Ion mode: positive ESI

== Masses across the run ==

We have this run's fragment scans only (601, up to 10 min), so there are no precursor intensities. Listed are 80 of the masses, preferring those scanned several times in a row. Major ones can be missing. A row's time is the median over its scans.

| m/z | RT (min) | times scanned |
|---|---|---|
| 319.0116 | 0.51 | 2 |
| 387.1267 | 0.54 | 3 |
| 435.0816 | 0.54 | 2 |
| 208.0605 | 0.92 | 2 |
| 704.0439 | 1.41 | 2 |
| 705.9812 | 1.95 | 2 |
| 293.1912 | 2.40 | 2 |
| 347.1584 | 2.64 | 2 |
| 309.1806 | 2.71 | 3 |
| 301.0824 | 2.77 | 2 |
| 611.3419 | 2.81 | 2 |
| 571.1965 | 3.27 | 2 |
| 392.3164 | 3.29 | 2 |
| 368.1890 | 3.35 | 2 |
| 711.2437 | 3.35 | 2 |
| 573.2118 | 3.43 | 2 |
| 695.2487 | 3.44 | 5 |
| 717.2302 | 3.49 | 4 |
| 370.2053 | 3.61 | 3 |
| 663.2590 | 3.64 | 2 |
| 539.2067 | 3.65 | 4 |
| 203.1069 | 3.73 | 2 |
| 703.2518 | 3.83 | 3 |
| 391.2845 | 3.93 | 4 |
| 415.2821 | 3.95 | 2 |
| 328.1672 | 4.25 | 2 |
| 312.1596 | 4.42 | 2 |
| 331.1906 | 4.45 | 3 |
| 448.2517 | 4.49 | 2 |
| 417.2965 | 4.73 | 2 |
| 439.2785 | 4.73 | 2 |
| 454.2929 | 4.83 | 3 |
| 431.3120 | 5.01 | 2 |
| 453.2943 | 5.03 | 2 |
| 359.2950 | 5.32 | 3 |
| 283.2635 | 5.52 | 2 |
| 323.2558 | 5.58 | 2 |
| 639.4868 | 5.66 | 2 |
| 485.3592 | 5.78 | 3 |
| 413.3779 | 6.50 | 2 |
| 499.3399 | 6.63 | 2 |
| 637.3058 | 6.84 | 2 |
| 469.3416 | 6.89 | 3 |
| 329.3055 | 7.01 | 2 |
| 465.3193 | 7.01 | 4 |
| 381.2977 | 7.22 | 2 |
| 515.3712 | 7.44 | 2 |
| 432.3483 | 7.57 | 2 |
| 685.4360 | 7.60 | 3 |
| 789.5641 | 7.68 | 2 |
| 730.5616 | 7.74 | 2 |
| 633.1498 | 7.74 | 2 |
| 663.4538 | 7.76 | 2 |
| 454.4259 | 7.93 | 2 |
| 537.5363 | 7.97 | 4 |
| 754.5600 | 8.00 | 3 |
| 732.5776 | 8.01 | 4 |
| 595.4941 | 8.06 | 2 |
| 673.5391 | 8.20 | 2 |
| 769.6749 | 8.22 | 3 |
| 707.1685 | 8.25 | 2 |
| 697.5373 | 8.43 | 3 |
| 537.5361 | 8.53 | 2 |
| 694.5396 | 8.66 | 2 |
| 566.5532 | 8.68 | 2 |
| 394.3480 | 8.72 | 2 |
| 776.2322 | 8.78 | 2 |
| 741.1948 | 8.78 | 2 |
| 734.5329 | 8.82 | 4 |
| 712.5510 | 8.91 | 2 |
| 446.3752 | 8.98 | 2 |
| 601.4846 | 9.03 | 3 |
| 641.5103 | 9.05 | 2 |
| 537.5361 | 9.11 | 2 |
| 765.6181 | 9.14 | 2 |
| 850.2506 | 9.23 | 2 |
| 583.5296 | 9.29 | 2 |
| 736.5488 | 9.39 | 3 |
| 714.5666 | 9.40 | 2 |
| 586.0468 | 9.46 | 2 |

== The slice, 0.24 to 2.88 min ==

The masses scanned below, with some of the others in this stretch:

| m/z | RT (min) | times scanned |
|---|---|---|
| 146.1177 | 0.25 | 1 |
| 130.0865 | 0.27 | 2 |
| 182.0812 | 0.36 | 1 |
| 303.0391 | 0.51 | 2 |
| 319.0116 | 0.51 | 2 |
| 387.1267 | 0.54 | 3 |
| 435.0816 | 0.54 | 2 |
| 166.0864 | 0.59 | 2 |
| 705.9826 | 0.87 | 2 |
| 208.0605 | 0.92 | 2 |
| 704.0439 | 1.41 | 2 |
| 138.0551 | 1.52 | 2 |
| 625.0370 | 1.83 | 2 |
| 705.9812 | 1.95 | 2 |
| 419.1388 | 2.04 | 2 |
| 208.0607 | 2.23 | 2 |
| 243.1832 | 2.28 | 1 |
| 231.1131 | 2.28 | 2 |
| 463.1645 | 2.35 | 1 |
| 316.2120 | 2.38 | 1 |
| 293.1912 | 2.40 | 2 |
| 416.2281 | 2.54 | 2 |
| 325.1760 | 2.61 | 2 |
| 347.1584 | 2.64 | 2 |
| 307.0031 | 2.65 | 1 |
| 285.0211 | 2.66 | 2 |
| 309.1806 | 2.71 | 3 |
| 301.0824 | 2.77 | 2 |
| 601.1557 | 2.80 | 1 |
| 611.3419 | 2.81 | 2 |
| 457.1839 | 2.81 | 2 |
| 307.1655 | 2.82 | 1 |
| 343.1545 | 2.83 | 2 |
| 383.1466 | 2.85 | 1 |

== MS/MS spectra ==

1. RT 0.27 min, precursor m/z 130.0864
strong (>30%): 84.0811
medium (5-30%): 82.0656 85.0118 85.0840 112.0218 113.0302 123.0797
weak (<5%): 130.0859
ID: Precursor loses CH2O2 to 84.0811. Ion C6H12NO2+, likely [M+H]+ of C6H11NO2; structure open. A better scan would help confirm this.
Structure candidates for C6H11NO2 [M+H]+, most likely first: cycloleucine, NC1(C(=O)O)CCCC1 0.21; 4-Methyl-2-pyroolidine carboxylic acid, CC1CNC(C(=O)O)C1 0.07; Pipecolic acid, O=C(O)C1CCCCN1 0.05; N-Methyl-L-proline, CN1CCCC1C(=O)O 0.03; other 0.64

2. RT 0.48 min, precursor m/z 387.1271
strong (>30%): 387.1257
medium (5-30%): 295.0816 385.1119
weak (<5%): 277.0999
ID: Ion formula probably C15H29Cl2N2O3S+.

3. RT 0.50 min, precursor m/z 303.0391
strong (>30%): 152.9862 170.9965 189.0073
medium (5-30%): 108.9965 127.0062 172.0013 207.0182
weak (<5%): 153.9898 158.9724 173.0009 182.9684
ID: Likely metal adduct ion.

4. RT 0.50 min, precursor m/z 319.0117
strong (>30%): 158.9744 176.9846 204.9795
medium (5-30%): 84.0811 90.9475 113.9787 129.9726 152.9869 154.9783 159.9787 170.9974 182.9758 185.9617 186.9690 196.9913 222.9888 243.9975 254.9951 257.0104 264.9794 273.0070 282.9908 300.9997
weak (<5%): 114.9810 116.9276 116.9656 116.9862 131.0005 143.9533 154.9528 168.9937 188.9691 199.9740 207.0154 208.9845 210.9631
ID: Likely inorganic or metal-containing ion.

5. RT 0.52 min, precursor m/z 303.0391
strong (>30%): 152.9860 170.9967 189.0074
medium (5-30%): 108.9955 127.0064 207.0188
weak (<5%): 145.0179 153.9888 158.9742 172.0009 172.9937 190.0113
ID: Likely metal adduct ion.

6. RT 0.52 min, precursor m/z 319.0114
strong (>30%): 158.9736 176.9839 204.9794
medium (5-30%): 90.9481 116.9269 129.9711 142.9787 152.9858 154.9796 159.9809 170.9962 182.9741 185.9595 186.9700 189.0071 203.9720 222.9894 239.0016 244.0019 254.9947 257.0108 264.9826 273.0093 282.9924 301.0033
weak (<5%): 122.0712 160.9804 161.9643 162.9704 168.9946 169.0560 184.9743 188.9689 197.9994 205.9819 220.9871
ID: Likely inorganic or metal-containing ion.

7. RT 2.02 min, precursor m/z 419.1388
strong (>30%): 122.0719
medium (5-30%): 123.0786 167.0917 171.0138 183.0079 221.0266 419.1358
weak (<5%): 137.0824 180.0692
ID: Fragments with one fitting formula: 167.0917 C6H15O5+, 122.0719 C6H8N3+. No confident formula. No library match.

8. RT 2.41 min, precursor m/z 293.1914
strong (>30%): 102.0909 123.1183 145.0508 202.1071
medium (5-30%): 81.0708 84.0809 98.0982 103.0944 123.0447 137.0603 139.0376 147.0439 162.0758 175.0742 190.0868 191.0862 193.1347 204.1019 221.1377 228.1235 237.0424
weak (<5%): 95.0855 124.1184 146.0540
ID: Fragments with one fitting formula: 84.0809 C5H10N+. Often a marker: 84.0809 (lysine or pipecolate immonium); isomers are possible. No confident formula. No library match.

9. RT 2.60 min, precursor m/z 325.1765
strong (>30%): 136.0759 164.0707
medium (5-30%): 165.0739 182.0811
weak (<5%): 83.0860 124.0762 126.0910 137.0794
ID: Ion formula probably C16H25N2O5+. A better scan would help confirm this.

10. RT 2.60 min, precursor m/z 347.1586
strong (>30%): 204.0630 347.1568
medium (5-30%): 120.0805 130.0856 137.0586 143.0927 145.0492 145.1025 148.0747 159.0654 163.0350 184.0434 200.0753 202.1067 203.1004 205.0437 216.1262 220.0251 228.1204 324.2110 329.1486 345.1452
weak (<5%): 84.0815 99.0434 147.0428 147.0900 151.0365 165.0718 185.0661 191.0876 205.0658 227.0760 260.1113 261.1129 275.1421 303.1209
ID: Fragments with one fitting formula: 159.0654 C7H11O4+, 143.0927 C5H11N4O+, 120.0805 C8H10N+. No confident formula. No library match.

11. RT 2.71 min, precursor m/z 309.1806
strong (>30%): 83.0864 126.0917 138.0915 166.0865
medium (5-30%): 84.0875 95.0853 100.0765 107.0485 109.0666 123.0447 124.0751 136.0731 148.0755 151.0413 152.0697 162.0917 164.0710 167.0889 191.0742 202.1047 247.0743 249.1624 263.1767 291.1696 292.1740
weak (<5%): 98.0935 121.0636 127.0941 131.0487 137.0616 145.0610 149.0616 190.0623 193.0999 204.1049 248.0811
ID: Precursor loses H2O to 291.1696. Fragments with one fitting formula: 166.0865 C9H12NO2+, 138.0915 C8H12NO+, 126.0917 C7H12NO+, 123.0447 C7H7O2+, 95.0853 C7H11+. No confident formula. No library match.

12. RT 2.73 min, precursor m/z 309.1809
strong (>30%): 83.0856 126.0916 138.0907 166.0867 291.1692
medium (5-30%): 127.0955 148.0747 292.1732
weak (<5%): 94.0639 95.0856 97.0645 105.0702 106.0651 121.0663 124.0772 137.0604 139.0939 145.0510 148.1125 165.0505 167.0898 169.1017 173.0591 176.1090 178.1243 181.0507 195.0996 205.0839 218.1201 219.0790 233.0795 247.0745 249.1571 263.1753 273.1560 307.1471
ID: Fragments with one fitting formula: 166.0867 C9H12NO2+, 126.0916 C7H12NO+, 83.0856 C6H11+. Candidate ion formulas, none certain: C16H25N2O4+, score 0.95. If right, neutral C16H24N2O4, [M+H]+. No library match.

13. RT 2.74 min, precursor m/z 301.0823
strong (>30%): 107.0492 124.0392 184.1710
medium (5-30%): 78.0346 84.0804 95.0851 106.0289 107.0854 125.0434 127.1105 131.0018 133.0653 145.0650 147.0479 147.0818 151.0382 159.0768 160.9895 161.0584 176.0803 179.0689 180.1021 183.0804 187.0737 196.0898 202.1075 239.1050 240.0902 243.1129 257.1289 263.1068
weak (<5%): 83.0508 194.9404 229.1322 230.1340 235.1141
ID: Peaks explained: 124.0392 C6H6NO2+, 107.0492 C7H7O+, 106.0289 C6H4NO+. Ion formula probably C15H13N2O5+.

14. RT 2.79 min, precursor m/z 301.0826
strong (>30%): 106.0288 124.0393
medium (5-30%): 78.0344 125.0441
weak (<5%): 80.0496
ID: Fragments with one fitting formula: 124.0393 C6H6NO2+, 78.0344 C5H4N+. Candidate ion formulas, none certain: C15H13N2O5+, score 0.83. If right, neutral C15H12N2O5, [M+H]+. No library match.

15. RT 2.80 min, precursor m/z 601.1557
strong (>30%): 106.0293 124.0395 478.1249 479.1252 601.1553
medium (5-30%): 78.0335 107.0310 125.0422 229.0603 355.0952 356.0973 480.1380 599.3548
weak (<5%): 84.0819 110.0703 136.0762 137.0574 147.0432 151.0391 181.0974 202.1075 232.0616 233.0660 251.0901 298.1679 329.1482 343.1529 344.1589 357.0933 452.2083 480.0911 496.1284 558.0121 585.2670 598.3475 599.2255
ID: [M+H]+ of C30H24N4O10; probably Nicofuranose, O=C(OCC1OC(O)(COC(=O)c2cccnc2)C(OC(=O)c2cccnc2)C1OC(=O)c1cccnc1)c1cccnc1 or a near isomer.
Structure candidates for C30H24N4O10 [M+H]+, most likely first: Nicofuranose, O=C(OCC1OC(O)(COC(=O)c2cccnc2)C(OC(=O)c2cccnc2)C1OC(=O)c1cccnc1)c1cccnc1 0.37; O=C(OC1C(O)C(O)C(OC(=O)c2cccnc2)C(OC(=O)c2cccnc2)C1OC(=O)c1cccnc1)c1cccnc1 0.08; O=C(OCC1OC(OC(=O)c2cccnc2)C(OC(=O)c2cccnc2)C(OC(=O)c2cccnc2)C1O)c1cccnc1 (in silico) 0.03; O=C(OCC1OC(OC(=O)c2cccnc2)C(O)C(OC(=O)c2cccnc2)C1OC(=O)c1cccnc1)c1cccnc1 (in silico) 0.03; other 0.49

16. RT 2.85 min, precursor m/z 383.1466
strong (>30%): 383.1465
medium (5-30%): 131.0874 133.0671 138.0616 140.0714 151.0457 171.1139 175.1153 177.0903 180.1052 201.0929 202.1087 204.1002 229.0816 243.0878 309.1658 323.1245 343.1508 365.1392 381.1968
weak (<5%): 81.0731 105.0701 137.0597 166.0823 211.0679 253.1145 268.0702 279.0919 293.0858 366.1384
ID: Precursor loses C2H4O2 to 323.1245. Peaks explained: 177.0903 C11H13O2+, 137.0597 C8H9O2+, 105.0701 C8H9+. Ion formula probably C20H24NaO6+.

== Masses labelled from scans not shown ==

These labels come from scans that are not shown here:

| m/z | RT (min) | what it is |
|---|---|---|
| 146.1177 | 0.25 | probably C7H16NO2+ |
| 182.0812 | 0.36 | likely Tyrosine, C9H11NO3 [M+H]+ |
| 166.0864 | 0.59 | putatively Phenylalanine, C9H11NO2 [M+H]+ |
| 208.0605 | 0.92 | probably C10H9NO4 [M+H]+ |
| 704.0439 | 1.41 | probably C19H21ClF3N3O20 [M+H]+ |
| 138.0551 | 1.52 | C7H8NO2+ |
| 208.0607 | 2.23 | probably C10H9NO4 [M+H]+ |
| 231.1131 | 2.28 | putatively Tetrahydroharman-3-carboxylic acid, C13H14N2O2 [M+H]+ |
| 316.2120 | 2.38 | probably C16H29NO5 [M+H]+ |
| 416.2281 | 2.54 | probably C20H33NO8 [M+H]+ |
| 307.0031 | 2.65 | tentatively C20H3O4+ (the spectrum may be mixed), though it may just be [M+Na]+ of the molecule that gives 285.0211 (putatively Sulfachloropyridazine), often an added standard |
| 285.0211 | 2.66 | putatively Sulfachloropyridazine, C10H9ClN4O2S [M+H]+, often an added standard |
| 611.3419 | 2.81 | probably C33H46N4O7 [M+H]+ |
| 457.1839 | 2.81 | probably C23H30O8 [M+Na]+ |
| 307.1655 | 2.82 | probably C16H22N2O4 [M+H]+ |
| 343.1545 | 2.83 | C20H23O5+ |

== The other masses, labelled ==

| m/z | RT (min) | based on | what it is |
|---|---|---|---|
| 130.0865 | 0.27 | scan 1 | probably C6H11NO2 [M+H]+ |
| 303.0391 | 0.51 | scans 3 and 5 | probably a metal adduct ion |
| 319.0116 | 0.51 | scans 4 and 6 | probably an inorganic or metal-containing ion |
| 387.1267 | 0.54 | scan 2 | tentatively C15H29Cl2N2O3S+ |
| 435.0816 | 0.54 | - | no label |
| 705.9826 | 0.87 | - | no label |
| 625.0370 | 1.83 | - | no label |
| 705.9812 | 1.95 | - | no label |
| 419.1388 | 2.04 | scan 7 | no label |
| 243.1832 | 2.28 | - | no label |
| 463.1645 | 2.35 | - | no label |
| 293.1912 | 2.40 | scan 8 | no label |
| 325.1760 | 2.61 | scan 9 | tentatively C16H25N2O5+ |
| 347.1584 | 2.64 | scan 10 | no label |
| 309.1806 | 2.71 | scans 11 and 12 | no label |
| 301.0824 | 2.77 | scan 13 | tentatively C15H13N2O5+ |
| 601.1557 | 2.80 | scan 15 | likely Nicofuranose or an isomer, C30H24N4O10 [M+H]+ |
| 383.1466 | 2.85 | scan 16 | tentatively C20H24NaO6+ |